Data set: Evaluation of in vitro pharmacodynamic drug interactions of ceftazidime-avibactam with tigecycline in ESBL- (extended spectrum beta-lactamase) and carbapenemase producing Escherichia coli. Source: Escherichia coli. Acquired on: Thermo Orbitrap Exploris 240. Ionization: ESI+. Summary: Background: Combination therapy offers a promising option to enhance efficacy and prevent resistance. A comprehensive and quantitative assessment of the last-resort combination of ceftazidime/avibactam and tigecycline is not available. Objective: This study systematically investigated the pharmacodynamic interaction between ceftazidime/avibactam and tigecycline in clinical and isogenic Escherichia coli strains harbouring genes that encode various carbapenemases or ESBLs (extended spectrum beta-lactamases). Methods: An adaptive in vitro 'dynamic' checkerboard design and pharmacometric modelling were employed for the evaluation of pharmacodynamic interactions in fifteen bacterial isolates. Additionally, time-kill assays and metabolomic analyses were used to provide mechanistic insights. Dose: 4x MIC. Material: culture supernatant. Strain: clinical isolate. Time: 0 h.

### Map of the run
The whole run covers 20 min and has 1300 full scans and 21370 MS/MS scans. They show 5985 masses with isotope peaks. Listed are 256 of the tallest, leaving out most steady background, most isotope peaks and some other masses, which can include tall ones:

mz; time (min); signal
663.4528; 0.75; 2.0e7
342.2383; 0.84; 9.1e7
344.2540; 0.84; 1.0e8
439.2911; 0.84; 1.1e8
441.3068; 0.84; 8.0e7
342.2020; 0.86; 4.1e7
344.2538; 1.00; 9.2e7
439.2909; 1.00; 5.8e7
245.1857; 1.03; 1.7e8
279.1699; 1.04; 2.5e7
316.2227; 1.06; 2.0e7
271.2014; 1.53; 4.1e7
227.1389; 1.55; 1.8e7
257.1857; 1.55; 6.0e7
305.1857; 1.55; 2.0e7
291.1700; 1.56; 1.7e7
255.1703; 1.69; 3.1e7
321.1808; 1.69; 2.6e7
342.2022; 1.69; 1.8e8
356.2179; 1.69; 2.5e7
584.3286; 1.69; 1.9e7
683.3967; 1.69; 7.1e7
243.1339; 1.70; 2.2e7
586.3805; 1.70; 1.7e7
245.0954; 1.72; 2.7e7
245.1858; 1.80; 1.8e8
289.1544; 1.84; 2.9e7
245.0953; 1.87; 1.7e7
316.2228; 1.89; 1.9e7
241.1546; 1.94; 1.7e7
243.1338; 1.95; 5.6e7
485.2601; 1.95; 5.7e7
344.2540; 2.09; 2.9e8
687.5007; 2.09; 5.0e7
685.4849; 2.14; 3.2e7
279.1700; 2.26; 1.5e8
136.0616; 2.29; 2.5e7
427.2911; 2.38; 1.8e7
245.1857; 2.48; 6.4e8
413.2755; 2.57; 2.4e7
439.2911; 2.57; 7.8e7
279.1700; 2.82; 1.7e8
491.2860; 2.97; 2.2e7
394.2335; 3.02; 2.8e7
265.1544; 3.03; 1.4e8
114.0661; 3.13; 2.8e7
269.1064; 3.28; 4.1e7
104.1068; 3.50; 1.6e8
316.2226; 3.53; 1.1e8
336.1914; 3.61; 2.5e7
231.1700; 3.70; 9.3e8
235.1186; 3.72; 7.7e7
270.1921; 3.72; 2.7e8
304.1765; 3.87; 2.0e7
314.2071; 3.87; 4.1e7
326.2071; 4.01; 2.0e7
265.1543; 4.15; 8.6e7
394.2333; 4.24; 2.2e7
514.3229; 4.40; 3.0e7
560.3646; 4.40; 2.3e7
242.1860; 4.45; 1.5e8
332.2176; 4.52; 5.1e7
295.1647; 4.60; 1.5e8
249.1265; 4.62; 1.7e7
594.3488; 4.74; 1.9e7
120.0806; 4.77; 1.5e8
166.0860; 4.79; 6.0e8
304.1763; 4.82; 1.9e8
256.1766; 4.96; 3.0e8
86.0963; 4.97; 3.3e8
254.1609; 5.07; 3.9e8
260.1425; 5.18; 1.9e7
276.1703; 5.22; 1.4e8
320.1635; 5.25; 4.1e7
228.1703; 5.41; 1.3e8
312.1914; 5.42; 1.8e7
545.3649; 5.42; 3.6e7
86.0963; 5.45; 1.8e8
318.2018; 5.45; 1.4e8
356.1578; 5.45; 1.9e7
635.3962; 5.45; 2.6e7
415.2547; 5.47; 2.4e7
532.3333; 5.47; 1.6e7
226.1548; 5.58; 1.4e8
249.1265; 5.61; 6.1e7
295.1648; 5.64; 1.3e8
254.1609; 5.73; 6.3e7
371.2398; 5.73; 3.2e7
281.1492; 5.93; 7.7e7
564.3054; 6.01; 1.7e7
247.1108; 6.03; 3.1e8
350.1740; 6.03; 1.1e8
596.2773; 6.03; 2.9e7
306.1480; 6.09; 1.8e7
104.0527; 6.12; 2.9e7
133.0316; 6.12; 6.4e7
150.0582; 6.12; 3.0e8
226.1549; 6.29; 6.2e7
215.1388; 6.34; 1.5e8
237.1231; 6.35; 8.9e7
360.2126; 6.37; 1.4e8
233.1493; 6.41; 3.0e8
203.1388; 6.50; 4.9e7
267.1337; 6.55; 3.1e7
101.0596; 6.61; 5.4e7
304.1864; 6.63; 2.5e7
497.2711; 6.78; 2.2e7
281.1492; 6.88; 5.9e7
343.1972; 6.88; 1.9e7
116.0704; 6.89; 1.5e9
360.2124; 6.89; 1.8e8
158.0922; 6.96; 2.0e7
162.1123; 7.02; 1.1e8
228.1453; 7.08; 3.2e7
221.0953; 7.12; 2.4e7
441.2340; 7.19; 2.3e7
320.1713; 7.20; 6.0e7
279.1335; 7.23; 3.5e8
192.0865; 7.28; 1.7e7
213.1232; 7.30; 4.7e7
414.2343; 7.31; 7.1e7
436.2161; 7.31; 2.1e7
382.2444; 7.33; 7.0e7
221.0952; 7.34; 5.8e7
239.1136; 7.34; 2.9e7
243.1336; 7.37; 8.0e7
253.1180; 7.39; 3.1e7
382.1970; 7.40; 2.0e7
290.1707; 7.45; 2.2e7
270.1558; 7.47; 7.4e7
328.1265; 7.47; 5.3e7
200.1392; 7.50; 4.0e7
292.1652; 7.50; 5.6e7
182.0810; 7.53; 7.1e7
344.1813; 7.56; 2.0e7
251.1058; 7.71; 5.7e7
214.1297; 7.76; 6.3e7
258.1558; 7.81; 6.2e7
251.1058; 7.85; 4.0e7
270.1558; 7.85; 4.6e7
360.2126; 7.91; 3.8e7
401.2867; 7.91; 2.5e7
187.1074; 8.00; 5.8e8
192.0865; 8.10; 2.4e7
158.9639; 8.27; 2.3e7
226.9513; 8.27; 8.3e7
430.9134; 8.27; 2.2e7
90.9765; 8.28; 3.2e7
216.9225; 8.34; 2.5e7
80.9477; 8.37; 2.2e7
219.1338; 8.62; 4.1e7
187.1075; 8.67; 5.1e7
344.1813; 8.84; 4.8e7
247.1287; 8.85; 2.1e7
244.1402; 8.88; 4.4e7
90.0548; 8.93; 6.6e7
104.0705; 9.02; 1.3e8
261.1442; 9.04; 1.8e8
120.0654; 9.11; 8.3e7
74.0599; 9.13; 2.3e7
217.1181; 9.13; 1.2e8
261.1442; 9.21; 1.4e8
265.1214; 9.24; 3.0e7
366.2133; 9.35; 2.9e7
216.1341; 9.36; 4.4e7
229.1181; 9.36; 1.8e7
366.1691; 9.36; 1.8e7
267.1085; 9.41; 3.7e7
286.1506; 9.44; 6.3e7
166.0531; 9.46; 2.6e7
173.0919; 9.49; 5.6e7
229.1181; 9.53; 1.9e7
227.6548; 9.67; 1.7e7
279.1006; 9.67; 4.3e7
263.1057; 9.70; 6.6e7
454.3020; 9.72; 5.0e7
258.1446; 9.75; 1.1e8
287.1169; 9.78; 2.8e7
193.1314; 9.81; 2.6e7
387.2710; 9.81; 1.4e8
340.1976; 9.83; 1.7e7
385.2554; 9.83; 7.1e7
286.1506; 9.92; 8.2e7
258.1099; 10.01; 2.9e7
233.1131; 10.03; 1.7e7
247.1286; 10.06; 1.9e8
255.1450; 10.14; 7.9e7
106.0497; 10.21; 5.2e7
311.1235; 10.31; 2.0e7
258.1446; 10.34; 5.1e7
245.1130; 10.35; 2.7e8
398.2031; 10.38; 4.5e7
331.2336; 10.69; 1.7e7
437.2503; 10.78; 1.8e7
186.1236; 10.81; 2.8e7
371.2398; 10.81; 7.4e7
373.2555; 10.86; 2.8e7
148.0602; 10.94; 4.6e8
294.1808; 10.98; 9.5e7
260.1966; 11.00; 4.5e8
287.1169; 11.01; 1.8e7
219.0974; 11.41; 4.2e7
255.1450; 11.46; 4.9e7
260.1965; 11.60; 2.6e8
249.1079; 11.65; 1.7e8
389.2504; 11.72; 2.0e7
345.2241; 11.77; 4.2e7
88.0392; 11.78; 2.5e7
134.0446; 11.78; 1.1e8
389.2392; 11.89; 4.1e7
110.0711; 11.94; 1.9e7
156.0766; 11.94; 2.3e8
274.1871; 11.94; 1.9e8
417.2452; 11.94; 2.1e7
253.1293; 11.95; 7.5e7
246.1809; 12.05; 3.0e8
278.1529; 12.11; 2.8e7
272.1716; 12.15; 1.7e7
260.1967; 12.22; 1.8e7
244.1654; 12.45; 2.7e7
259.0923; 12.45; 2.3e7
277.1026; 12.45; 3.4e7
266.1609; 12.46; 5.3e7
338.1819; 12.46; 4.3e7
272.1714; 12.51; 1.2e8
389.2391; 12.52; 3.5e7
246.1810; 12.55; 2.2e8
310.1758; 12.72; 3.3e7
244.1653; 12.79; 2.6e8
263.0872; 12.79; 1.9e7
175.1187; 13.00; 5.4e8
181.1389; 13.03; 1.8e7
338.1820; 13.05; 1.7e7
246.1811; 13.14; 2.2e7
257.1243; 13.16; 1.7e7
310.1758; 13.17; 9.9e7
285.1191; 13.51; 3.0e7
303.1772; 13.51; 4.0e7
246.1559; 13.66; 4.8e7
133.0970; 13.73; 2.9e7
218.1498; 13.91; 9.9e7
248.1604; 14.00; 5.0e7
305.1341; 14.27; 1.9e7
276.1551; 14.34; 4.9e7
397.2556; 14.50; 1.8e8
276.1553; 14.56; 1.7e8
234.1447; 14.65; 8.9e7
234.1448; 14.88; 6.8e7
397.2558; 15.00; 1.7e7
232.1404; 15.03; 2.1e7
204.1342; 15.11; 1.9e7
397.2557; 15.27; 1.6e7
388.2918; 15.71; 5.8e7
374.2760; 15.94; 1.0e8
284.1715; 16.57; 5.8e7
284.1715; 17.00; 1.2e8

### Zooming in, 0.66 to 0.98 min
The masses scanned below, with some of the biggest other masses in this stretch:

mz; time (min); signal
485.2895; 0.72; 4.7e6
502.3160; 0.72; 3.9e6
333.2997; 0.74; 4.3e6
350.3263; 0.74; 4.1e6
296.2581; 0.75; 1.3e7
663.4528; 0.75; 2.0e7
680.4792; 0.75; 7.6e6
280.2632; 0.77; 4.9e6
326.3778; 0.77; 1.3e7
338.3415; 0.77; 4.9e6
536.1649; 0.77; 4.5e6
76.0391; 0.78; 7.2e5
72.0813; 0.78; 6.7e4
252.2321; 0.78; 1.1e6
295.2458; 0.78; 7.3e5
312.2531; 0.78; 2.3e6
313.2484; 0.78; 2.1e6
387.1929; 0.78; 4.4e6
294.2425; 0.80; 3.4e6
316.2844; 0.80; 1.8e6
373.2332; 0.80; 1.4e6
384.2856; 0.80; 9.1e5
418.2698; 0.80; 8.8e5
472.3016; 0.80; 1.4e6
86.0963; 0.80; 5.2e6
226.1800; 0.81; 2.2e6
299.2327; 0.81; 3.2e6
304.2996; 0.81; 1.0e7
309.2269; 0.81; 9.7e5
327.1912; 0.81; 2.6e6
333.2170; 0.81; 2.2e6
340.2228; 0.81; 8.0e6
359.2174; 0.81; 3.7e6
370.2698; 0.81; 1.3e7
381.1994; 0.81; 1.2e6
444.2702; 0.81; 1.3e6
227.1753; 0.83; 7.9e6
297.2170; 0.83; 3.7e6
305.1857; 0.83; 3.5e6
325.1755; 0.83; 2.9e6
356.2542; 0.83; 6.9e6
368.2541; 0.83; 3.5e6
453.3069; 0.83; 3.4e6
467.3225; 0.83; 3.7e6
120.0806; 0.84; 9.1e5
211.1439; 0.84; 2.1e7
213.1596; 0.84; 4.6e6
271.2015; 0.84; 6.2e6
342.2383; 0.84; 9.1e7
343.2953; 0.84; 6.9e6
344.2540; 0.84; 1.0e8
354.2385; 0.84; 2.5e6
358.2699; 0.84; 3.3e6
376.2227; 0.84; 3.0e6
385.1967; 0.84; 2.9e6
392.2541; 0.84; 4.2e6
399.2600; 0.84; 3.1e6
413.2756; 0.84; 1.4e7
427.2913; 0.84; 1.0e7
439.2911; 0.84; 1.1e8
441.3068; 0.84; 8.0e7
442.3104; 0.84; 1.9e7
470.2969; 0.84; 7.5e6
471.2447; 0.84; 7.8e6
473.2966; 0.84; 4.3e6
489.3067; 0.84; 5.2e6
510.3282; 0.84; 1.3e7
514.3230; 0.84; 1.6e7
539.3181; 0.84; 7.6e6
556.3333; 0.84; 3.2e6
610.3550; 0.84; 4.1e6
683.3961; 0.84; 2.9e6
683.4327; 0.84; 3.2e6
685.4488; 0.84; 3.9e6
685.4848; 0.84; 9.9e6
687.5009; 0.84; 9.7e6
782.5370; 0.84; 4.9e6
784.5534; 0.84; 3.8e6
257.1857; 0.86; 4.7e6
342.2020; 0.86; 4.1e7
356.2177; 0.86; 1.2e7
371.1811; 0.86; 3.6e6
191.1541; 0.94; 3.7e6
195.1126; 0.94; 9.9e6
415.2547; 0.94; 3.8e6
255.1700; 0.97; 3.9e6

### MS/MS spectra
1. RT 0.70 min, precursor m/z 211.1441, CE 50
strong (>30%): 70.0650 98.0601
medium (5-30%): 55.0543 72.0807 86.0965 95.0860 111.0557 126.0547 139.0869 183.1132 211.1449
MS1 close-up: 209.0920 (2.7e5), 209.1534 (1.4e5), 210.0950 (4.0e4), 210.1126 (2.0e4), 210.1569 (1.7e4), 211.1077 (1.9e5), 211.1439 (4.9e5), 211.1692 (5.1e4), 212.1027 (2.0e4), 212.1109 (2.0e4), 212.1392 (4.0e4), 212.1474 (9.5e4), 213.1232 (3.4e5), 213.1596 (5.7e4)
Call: The ion is C11H19N2O2+.
Assigned peaks: 211.1449 C11H19N2O2+ precursor; 183.1132 C9H15N2O2+ loss of C2H4; 139.0869 C7H11N2O+ loss of C4H8O; 126.0547 C6H8NO2+ loss of C5H11N; 111.0557 C5H7N2O+; 98.0601 C5H8NO+; 95.0860 C7H11+; 86.0965 C5H12N+; 72.0807 C4H10N+; 70.0650 C4H8N+; 55.0543 C4H7+

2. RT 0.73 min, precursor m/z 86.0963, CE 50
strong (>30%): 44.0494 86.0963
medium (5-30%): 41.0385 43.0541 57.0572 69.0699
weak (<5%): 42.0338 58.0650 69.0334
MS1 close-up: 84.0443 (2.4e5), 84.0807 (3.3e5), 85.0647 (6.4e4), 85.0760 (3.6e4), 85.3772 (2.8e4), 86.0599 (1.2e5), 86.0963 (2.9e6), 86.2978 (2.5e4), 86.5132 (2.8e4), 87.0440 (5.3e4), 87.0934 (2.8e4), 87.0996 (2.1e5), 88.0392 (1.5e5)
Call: The ion is C5H12N+. May be an in-source fragment.
Assigned peaks: 86.0963 C5H12N+ precursor; 69.0699 C5H9+ loss of NH3; 58.0650 C3H8N+ loss of C2H4; 44.0494 C2H6N+ loss of C3H6; 43.0541 C3H7+ loss of C2H5N; 42.0338 C2H4N+ loss of C3H8; 41.0385 C3H5+ loss of C2H7N

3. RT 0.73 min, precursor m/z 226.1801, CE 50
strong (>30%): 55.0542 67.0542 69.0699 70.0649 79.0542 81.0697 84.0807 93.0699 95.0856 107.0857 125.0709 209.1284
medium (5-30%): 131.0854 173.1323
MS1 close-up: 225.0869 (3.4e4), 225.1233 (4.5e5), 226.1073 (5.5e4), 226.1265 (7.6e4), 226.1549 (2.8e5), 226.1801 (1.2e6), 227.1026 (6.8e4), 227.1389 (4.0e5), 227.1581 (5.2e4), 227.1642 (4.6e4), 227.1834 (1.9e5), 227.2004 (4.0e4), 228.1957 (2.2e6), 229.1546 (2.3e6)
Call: Best ion formula, uncertain: C13H24NO2+.
Assigned peaks: 173.1323 C13H17+ loss of 2 H2O + NH3; 131.0854 C10H11+; 107.0857 C8H11+; 95.0856 C7H11+; 93.0699 C7H9+; 84.0807 C5H10N+; 81.0697 C6H9+; 79.0542 C6H7+; 70.0649 C4H8N+; 69.0699 C5H9+; 67.0542 C5H7+; 55.0542 C4H7+

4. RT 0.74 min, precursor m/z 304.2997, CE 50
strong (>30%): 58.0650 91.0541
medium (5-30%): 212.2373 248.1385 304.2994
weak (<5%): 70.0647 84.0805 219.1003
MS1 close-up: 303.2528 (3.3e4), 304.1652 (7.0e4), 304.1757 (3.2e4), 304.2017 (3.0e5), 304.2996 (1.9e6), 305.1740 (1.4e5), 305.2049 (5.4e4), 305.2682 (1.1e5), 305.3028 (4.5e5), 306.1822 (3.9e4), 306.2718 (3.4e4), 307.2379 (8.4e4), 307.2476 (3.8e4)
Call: The ion is C21H38N+.
Assigned peaks: 304.2994 C21H38N+ precursor; 212.2373 C14H30N+ loss of C7H8; 91.0541 C7H7+; 58.0650 C3H8N+

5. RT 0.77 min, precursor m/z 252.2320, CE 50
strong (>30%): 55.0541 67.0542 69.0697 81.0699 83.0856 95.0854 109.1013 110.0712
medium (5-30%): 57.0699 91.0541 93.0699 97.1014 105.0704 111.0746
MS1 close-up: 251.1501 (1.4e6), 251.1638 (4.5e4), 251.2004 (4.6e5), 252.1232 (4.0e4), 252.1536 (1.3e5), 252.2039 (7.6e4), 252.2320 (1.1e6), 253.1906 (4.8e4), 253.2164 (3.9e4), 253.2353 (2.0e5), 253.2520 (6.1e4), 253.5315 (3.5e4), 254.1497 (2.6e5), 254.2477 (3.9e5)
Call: A weak lead: FA 16:2 amide, C16H29NO, [M+H]+.
Assigned peaks: 109.1013 C8H13+; 105.0704 C8H9+; 97.1014 C7H13+; 95.0854 C7H11+; 93.0699 C7H9+; 91.0541 C7H7+; 83.0856 C6H11+; 81.0699 C6H9+; 69.0697 C5H9+; 67.0542 C5H7+; 57.0699 C4H9+; 55.0541 C4H7+

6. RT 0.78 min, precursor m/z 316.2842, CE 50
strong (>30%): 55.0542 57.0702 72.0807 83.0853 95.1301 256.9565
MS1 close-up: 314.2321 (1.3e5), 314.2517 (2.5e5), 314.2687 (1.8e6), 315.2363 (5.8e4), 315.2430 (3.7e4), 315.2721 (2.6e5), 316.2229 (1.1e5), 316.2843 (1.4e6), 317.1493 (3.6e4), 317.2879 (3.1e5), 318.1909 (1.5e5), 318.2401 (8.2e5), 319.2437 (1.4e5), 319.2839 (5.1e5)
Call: The ion is C18H38NO3+.
Assigned peaks: 83.0853 C6H11+; 72.0807 C4H10N+; 57.0702 C4H9+; 55.0542 C4H7+
Possible structures for C18H34O3 [M+NH4]+ (probability): 0.11 3-pentadecyloxirane-2-carboxylic acid, CCCCCCCCCCCCCCCC1OC1C(=O)O; 0.89 something else

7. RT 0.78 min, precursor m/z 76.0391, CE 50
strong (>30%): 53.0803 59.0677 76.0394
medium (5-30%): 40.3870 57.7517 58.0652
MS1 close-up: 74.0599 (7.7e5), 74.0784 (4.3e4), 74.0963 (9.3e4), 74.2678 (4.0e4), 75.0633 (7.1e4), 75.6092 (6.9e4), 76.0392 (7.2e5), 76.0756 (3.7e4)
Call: Best ion formula, uncertain: C2H6NO2+. A better scan would help confirm this. Some main peaks are unassigned, so the spectrum may be mixed.

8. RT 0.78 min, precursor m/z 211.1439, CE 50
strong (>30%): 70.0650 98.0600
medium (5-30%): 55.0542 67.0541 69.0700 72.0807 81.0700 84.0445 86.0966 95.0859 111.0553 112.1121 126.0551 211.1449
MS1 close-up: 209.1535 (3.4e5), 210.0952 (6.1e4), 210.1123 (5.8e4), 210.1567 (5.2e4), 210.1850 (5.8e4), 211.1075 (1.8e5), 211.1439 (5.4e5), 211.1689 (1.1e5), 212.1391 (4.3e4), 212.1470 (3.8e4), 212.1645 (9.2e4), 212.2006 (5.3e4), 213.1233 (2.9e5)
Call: The ion is C11H19N2O2+.
Assigned peaks: 211.1449 C11H19N2O2+ precursor; 126.0551 C6H8NO2+ loss of C5H11N; 112.1121 C7H14N+ loss of C4H5NO2; 111.0553 C5H7N2O+; 98.0600 C5H8NO+; 95.0859 C7H11+; 86.0966 C5H12N+; 84.0445 C4H6NO+; 81.0700 C6H9+; 72.0807 C4H10N+; 70.0650 C4H8N+; 69.0700 C5H9+; 67.0541 C5H7+; 55.0542 C4H7+

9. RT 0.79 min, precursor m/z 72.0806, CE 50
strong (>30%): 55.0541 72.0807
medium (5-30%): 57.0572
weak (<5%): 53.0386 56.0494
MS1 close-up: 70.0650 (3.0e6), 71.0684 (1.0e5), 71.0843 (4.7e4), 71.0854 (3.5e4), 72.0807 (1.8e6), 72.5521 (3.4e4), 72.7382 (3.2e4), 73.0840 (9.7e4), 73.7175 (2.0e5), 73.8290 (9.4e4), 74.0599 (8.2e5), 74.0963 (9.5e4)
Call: The ion is C4H10N+. May be an in-source fragment.
Assigned peaks: 72.0807 C4H10N+ precursor; 55.0541 C4H7+ loss of NH3

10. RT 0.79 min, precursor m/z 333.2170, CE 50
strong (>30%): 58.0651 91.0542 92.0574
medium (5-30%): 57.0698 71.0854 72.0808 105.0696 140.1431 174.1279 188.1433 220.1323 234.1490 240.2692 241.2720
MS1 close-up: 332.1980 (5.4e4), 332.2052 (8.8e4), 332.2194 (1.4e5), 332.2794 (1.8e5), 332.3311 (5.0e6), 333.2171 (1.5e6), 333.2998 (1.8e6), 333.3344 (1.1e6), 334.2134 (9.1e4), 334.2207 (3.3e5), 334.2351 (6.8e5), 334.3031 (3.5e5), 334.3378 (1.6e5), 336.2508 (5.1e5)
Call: Best ion formula, uncertain: C19H29N2O3+. The spectrum may be mixed.
Assigned peaks: 234.1490 C14H20NO2+ loss of C5H9NO; 220.1323 C13H18NO2+; 188.1433 C13H18N+; 174.1279 C12H16N+; 140.1431 C9H18N+; 105.0696 C8H9+; 91.0542 C7H7+; 72.0808 C4H10N+; 71.0854 C5H11+; 58.0651 C3H8N+; 57.0698 C4H9+

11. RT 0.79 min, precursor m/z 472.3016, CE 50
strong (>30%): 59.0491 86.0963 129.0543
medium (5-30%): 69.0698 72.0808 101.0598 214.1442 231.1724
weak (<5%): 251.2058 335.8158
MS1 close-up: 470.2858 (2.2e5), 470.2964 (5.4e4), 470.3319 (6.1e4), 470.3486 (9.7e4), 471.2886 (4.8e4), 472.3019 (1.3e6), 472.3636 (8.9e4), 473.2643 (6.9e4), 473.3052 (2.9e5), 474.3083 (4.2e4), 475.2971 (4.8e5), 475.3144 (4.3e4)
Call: Likely formula C23H41N3O7 ([M+H]+, ion C23H42N3O7+). This ion alone may not settle the call.
Assigned peaks: 214.1442 C11H20NO3+; 129.0543 C6H9O3+; 101.0598 C5H9O2+; 86.0963 C5H12N+; 72.0808 C4H10N+; 69.0698 C5H9+; 59.0491 C3H7O+

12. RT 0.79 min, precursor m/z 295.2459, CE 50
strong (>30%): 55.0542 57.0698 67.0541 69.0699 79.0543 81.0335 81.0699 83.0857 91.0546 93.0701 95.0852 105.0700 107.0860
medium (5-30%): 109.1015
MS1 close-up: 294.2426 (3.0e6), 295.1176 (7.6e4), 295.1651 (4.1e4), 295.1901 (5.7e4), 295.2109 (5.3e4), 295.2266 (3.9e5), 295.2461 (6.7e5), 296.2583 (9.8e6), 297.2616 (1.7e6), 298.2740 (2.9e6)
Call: The ion is C18H32NO2+. The selected precursor is its M+1 isotope peak.

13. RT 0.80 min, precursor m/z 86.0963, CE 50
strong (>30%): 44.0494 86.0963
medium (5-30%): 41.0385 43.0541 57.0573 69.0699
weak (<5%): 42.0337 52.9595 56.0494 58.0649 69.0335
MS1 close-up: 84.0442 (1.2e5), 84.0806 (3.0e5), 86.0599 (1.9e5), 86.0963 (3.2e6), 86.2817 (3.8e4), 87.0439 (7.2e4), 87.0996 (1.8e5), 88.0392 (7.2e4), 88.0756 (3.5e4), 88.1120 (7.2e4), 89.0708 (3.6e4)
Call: The ion is C5H12N+. May be an in-source fragment.
Assigned peaks: 86.0963 C5H12N+ precursor; 69.0699 C5H9+ loss of NH3; 58.0649 C3H8N+ loss of C2H4; 44.0494 C2H6N+ loss of C3H6; 43.0541 C3H7+ loss of C2H5N; 42.0337 C2H4N+ loss of C3H8; 41.0385 C3H5+ loss of C2H7N

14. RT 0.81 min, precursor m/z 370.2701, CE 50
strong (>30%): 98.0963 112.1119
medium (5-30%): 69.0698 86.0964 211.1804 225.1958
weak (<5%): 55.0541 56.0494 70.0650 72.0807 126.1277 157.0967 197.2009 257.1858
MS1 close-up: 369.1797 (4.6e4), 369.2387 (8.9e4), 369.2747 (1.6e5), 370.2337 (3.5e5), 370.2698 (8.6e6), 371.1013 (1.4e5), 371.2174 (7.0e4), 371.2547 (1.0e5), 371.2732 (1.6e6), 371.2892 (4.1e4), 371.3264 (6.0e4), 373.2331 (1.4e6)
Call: Likely formula C19H35N3O4 ([M+H]+, ion C19H36N3O4+).
Assigned peaks: 225.1958 C13H25N2O+; 211.1804 C12H23N2O+; 112.1119 C7H14N+; 98.0963 C6H12N+; 86.0964 C5H12N+; 70.0650 C4H8N+; 69.0698 C5H9+; 56.0494 C3H6N+

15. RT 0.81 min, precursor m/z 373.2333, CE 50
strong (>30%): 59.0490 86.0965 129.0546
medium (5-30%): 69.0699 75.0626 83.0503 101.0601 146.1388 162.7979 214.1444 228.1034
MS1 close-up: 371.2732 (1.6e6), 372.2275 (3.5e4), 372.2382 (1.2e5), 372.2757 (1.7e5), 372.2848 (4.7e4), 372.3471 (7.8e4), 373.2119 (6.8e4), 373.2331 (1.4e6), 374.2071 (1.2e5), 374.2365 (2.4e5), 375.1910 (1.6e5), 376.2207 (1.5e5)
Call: Likely formula C18H32N2O6 ([M+H]+, ion C18H33N2O6+). A better scan would help confirm this.
Assigned peaks: 214.1444 C11H20NO3+; 129.0546 C6H9O3+; 101.0601 C5H9O2+; 86.0965 C5H12N+; 69.0699 C5H9+; 59.0490 C3H7O+

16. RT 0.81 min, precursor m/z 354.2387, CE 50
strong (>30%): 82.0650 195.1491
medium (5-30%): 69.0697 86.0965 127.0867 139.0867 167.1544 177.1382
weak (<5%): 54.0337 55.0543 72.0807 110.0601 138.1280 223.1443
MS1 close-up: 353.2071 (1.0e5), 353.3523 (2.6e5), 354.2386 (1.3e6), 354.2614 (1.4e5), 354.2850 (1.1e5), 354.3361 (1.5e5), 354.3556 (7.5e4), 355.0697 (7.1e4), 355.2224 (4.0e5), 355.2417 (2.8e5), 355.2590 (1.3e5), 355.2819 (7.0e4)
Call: Likely formula C18H31N3O4 ([M+H]+, ion C18H32N3O4+). Class: Carboxylic acids and derivatives.
Assigned peaks: 223.1443 C12H19N2O2+; 195.1491 C11H19N2O+; 177.1382 C11H17N2+; 167.1544 C10H19N2+; 139.0867 C7H11N2O+; 138.1280 C9H16N+; 127.0867 C6H11N2O+; 86.0965 C5H12N+; 82.0650 C5H8N+; 69.0697 C5H9+; 55.0543 C4H7+

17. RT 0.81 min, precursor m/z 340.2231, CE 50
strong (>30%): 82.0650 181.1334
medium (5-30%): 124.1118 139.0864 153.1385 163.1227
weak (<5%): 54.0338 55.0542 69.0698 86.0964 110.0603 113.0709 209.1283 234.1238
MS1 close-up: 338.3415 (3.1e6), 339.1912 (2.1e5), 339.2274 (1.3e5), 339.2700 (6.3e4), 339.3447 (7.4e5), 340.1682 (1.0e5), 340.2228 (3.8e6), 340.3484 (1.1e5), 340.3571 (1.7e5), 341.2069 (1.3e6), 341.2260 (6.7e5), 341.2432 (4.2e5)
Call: Best ion formula, uncertain: C17H30N3O4+.
Assigned peaks: 209.1283 C11H17N2O2+; 181.1334 C10H17N2O+; 163.1227 C10H15N2+; 153.1385 C9H17N2+; 139.0864 C7H11N2O+; 124.1118 C8H14N+; 82.0650 C5H8N+

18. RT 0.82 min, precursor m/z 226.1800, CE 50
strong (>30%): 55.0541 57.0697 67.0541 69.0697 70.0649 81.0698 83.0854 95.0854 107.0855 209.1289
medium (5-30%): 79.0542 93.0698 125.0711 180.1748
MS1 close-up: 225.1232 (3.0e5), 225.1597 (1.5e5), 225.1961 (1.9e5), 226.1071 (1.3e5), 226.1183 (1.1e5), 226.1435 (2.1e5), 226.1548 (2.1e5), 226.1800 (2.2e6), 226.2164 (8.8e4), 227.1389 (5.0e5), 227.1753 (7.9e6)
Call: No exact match. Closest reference: FA 13:1;O2 ([M+H-H2O]+ 227.1642), shifted by -0.9840 (+HN -O). 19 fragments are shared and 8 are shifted. That gives C13H24NO2+. Reads as O replaced by NH (such as acid to amide). Treat the relationship as a lead only.
Assigned peaks: 180.1748 C12H22N+ loss of CH2O2; 107.0855 C8H11+; 95.0854 C7H11+; 93.0698 C7H9+; 83.0854 C6H11+; 81.0698 C6H9+; 79.0542 C6H7+; 70.0649 C4H8N+; 69.0697 C5H9+; 67.0541 C5H7+; 57.0697 C4H9+; 55.0541 C4H7+

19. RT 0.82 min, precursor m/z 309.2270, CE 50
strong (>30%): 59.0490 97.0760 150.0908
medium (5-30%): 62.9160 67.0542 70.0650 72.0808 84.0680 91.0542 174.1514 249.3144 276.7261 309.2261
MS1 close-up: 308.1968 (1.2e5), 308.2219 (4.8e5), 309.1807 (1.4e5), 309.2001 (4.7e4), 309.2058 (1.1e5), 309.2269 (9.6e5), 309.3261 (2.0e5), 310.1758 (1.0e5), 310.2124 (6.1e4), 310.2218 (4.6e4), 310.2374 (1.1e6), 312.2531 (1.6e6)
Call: Low-mass fragments fit 150.0908 C9H12NO+, 97.0760 C5H9N2+, 91.0542 C7H7+, 72.0808 C4H10N+, 70.0650 C4H8N+, 67.0542 C5H7+, 59.0490 C3H7O+. Commonly read as 91.0542 (benzyl or tropylium), 70.0650 (proline immonium), though other structures fit. No formula scored well. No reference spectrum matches.

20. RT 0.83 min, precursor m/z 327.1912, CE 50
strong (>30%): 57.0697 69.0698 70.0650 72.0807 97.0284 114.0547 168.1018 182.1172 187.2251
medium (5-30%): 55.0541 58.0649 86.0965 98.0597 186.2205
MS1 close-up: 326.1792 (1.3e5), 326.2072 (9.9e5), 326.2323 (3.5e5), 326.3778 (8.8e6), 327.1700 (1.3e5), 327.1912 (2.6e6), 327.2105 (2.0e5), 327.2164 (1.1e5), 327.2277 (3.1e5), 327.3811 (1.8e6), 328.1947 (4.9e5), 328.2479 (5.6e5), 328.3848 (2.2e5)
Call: Best ion formula, uncertain: C16H27N2O5+. The spectrum may be mixed.
Assigned peaks: 182.1172 C10H16NO2+; 168.1018 C9H14NO2+; 114.0547 C5H8NO2+; 98.0597 C5H8NO+; 97.0284 C5H5O2+; 86.0965 C5H12N+; 72.0807 C4H10N+; 70.0650 C4H8N+; 69.0698 C5H9+; 58.0649 C3H8N+; 57.0697 C4H9+; 55.0541 C4H7+

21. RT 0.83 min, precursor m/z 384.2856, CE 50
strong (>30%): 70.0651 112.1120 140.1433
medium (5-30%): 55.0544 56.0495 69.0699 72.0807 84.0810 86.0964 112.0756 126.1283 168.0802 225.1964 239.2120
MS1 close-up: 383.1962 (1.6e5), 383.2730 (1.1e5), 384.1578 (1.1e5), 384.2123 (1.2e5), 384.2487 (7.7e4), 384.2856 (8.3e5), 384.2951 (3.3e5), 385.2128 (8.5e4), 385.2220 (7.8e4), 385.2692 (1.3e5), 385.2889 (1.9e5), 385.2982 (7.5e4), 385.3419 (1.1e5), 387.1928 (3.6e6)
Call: Likely formula C20H37N3O4 ([M+H]+, ion C20H38N3O4+).
Assigned peaks: 239.2120 C14H27N2O+; 225.1964 C13H25N2O+; 168.0802 C12H10N+; 140.1433 C9H18N+; 126.1283 C8H16N+; 112.1120 C7H14N+; 112.0756 C6H10NO+; 86.0964 C5H12N+; 84.0810 C5H10N+; 72.0807 C4H10N+; 70.0651 C4H8N+; 69.0699 C5H9+; 56.0495 C3H6N+; 55.0544 C4H7+

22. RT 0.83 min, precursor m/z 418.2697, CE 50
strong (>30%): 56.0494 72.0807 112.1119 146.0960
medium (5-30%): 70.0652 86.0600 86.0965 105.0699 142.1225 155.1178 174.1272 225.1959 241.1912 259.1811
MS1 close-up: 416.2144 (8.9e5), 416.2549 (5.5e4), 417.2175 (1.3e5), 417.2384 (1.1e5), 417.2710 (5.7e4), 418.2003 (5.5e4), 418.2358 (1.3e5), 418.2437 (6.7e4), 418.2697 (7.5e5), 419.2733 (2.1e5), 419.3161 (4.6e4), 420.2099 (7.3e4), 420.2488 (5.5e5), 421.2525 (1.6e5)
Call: Best ion formula, uncertain: C23H36N3O4+. A better scan would help confirm this.
Assigned peaks: 259.1811 C16H23N2O+; 241.1912 C13H25N2O2+; 225.1959 C13H25N2O+; 174.1272 C12H16N+; 155.1178 C8H15N2O+; 146.0960 C10H12N+; 142.1225 C8H16NO+; 112.1119 C7H14N+; 105.0699 C8H9+; 86.0965 C5H12N+; 86.0600 C4H8NO+; 72.0807 C4H10N+; 70.0652 C4H8N+; 56.0494 C3H6N+

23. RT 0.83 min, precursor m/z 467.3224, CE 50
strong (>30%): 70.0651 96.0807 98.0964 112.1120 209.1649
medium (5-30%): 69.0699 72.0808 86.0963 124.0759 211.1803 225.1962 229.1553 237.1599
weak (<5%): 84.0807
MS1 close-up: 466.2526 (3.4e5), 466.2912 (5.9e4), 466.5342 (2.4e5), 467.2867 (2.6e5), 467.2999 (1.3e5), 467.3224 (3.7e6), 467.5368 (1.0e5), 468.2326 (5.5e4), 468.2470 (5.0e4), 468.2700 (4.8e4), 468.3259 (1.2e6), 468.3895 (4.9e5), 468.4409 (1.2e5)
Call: Ranked ion formulas (unconfirmed): C24H43N4O5+, score 0.77. The first would be C24H42N4O5 as [M+H]+. If C24H43N4O5+: peaks explained: 237.1599 C13H21N2O2+, 229.1553 C11H21N2O3+, 225.1962 C13H25N2O+, 211.1803 C12H23N2O+, 209.1649 C12H21N2O+, 124.0759 C7H10NO+, 112.1120 C7H14N+, 98.0964 C6H12N+, 96.0807 C6H10N+, 86.0963 C5H12N+, 84.0807 C5H10N+, 72.0808 C4H10N+, 70.0651 C4H8N+, 69.0699 C5H9+. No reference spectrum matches.

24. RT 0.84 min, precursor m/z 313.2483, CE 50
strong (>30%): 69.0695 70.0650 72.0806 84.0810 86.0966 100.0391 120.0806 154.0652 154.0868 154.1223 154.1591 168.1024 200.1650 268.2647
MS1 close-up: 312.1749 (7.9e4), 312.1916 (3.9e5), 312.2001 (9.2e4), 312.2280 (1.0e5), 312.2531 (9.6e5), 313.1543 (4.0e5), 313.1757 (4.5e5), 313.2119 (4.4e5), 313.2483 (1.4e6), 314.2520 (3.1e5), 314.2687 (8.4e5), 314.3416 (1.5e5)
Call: The ion is C17H33N2O3+. A better scan would help confirm this. The spectrum may be mixed.
Assigned peaks: 200.1650 C11H22NO2+; 168.1024 C9H14NO2+; 154.1591 C10H20N+; 154.1223 C9H16NO+; 154.0868 C8H12NO2+; 120.0806 C8H10N+; 100.0391 C4H6NO2+; 86.0966 C5H12N+; 84.0810 C5H10N+; 72.0806 C4H10N+; 70.0650 C4H8N+; 69.0695 C5H9+

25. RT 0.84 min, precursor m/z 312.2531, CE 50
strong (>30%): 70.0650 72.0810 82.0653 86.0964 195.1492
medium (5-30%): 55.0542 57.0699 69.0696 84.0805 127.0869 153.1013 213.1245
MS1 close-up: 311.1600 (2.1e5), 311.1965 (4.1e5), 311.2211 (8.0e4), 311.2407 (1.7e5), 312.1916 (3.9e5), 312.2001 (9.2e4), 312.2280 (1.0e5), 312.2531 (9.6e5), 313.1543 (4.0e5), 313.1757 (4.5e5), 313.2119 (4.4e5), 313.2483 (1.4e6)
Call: The ion is C18H34NO3+.
Assigned peaks: 86.0964 C5H12N+; 84.0805 C5H10N+; 82.0653 C5H8N+; 72.0810 C4H10N+; 70.0650 C4H8N+; 69.0696 C5H9+; 57.0699 C4H9+; 55.0542 C4H7+

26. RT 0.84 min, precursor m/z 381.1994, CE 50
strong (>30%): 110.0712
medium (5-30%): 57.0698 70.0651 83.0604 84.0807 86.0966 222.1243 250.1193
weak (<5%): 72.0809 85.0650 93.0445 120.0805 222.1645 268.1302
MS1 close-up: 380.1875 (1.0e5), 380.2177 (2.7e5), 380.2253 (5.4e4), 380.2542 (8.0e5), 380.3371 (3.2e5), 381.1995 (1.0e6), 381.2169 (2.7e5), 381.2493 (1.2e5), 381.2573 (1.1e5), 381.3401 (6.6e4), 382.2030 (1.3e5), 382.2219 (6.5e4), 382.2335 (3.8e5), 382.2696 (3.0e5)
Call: Best ion formula, uncertain: C17H30N2NaO6+. This ion alone may not settle the call.

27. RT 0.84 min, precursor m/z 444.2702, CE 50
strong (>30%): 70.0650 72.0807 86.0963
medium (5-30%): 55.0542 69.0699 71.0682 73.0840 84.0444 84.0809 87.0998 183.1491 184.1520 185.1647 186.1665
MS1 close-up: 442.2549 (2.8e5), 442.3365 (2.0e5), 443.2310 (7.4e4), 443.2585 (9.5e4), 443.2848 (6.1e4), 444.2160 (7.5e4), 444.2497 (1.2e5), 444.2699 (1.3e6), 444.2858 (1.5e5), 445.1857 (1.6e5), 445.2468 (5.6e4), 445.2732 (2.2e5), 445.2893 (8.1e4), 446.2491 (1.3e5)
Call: Ranked ion formulas (unconfirmed): C21H38N3O7+, score 0.83. The first would be C21H37N3O7 as [M+H]+. If C21H38N3O7+: assigned product ions: 185.1647 C10H21N2O+, 183.1491 C10H19N2O+, 86.0963 C5H12N+, 84.0809 C5H10N+, 84.0444 C4H6NO+, 72.0807 C4H10N+, 70.0650 C4H8N+, 69.0699 C5H9+, 55.0542 C4H7+. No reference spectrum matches.

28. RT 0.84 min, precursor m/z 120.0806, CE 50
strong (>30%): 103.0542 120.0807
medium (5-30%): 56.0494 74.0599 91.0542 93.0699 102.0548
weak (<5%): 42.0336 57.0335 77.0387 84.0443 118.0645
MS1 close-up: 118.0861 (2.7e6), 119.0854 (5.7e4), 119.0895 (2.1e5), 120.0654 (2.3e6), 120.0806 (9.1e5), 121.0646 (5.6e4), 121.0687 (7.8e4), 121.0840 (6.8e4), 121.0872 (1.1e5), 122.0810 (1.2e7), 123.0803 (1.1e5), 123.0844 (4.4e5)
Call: The ion is C8H10N+. May be an in-source fragment.
Assigned peaks: 120.0807 C8H10N+ precursor; 103.0542 C8H7+ loss of NH3; 93.0699 C7H9+ loss of HCN; 91.0542 C7H7+ loss of CH3N; 77.0387 C6H5+ loss of C2H5N; 56.0494 C3H6N+ loss of C5H4

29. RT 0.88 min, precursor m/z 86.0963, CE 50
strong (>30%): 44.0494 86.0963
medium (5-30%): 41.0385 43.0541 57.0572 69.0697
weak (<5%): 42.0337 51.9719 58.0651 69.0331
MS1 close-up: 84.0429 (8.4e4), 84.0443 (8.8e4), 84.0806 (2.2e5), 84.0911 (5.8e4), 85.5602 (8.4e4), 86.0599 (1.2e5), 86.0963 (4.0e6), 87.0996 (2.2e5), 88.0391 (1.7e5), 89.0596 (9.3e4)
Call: The ion is C5H12N+. May be an in-source fragment.
Assigned peaks: 86.0963 C5H12N+ precursor; 69.0697 C5H9+ loss of NH3; 44.0494 C2H6N+ loss of C3H6; 43.0541 C3H7+ loss of C2H5N; 42.0337 C2H4N+ loss of C3H8; 41.0385 C3H5+ loss of C2H7N

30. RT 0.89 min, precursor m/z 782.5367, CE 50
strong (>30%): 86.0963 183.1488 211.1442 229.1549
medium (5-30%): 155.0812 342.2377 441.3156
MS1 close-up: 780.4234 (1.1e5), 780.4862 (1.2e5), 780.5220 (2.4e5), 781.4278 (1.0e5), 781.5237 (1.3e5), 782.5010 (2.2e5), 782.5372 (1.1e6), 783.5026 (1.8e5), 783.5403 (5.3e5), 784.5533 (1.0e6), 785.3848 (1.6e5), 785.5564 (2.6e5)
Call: Low-mass fragments fit 155.0812 C7H11N2O2+, 86.0963 C5H12N+. Commonly read as 86.0963 (leucine or isoleucine immonium), though other structures fit. No formula scored well. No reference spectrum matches.

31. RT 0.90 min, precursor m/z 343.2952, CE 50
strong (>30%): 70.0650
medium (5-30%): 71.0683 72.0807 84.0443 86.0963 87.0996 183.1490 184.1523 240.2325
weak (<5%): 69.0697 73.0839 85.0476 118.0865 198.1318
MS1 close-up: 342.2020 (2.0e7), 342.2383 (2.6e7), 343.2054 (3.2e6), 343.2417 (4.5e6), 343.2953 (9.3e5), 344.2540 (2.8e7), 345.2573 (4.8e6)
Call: The ion is C19H39N2O3+. Class: Carboxylic acids and derivatives.
Assigned peaks: 240.2325 C15H30NO+; 183.1490 C10H19N2O+; 86.0963 C5H12N+; 84.0443 C4H6NO+; 72.0807 C4H10N+; 70.0650 C4H8N+

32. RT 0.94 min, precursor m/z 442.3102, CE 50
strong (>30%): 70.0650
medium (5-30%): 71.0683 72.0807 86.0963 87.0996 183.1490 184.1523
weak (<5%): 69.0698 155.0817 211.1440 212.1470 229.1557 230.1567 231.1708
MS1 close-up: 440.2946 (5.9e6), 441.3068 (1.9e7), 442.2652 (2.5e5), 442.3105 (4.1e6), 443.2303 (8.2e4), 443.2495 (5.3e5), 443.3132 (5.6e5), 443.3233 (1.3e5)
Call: Likely formula C22H40N4O5 ([M+H]+, ion C22H41N4O5+). The selected precursor is its M+1 isotope peak.

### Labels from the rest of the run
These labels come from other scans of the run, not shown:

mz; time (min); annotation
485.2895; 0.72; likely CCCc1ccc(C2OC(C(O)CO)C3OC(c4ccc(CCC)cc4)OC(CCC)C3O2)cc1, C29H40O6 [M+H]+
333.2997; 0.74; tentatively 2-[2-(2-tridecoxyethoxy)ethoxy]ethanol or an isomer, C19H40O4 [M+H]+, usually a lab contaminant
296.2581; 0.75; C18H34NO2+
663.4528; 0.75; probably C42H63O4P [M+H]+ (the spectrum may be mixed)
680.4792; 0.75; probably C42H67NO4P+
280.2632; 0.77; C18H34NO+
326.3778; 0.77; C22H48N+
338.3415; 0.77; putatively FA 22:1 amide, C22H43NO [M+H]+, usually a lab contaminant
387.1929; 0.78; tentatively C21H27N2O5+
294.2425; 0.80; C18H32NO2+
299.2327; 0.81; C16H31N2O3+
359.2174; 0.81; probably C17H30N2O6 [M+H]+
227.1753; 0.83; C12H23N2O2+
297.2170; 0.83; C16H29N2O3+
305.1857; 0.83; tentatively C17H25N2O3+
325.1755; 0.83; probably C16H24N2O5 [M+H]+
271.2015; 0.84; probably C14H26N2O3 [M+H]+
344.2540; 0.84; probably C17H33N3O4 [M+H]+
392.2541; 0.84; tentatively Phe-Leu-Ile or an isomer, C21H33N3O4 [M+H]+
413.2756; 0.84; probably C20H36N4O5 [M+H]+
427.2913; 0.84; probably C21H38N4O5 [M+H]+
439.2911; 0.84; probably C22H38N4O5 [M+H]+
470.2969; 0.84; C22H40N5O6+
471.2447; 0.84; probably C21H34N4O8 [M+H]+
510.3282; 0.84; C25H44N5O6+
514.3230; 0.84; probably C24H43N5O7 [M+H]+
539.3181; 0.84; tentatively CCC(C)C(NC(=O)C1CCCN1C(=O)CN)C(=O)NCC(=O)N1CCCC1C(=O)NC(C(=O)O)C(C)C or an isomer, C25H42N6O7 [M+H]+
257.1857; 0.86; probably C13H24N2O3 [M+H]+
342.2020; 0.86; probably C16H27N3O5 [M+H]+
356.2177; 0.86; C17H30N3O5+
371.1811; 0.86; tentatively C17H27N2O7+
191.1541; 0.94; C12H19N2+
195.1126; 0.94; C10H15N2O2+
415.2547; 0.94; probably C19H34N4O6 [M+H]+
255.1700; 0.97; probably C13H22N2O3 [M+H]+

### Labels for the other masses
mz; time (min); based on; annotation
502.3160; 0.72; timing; probably [M+NH4]+ of the molecule that gives 485.2895 (C29H40O6)
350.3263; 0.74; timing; probably [M+NH4]+ of the molecule that gives 333.2997 (tentatively 2-[2-(2-tridecoxyethoxy)ethoxy]ethanol or an isomer), usually a lab contaminant
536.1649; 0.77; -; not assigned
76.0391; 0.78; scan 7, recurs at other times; tentatively C2H6NO2+ (the spectrum may be mixed) (perhaps background, or a peak's tail)
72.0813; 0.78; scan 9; C4H10N+
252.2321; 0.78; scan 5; tentatively FA 16:2 amide, C16H29NO [M+H]+
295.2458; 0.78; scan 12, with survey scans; probably an isotope peak of 294.2425
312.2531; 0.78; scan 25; C18H34NO3+
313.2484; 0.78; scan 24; probably C17H33N2O3+ (the spectrum may be mixed)
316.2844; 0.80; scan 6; C18H38NO3+
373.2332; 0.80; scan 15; probably C18H32N2O6 [M+H]+
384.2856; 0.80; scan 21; probably C20H37N3O4 [M+H]+
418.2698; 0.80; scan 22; tentatively C23H36N3O4+
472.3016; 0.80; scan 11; probably C23H41N3O7 [M+H]+
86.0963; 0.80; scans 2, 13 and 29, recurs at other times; C5H12N+ (perhaps background, or a peak's tail)
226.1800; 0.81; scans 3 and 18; tentatively C13H24NO2+
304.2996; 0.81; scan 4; C21H38N+
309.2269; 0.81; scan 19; not assigned
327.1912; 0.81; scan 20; tentatively C16H27N2O5+ (the spectrum may be mixed)
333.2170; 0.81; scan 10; tentatively C19H29N2O3+ (the spectrum may be mixed)
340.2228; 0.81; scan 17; tentatively C17H30N3O4+
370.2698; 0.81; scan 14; probably C19H35N3O4 [M+H]+
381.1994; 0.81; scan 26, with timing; probably [M+Na]+ of the molecule that gives 359.2174 (C17H30N2O6)
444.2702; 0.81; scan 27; not assigned
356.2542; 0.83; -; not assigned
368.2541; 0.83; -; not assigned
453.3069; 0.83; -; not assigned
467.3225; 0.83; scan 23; not assigned
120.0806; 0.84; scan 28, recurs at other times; C8H10N+ (perhaps background, or a peak's tail)
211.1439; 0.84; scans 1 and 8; C11H19N2O2+
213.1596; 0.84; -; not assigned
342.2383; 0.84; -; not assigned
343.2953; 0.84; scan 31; C19H39N2O3+
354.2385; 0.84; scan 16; probably C18H31N3O4 [M+H]+
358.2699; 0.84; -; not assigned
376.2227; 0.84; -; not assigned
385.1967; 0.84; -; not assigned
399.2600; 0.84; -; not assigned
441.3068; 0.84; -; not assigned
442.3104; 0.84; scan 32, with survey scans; probably an isotope peak of 441.3068
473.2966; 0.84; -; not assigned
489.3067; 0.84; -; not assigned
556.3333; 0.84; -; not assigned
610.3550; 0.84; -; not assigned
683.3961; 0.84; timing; probably [2M+H]+ of the molecule that gives 342.2020 (C16H27N3O5)
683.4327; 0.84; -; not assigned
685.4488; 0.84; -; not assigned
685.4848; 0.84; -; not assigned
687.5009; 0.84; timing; probably [2M+H]+ of the molecule that gives 344.2540 (C17H33N3O4)
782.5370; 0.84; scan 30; not assigned
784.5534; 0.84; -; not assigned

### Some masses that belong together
- At 0.72 min, 2 masses probably come from one molecule, likely CCCc1ccc(C2OC(C(O)CO)C3OC(c4ccc(CCC)cc4)OC(CCC)C3O2)cc1 (C29H40O6): 485.2895 [M+H]+ and 502.3160 [M+NH4]+.
- At 0.74 min, 2 masses probably come from one molecule, tentatively 2-[2-(2-tridecoxyethoxy)ethoxy]ethanol or an isomer (C19H40O4), usually a lab contaminant: 333.2997 [M+H]+ and 350.3263 [M+NH4]+.
- At 0.81 min, 2 masses probably come from one molecule, C17H30N2O6: 359.2174 [M+H]+ and 381.1994 [M+Na]+.
- At 0.84 min, 2 masses probably come from one molecule, C17H33N3O4: 344.2540 [M+H]+ and 687.5009 [2M+H]+.
- At 0.86 min, 2 masses probably come from one molecule, C16H27N3O5: 342.2020 [M+H]+ and 683.3961 [2M+H]+.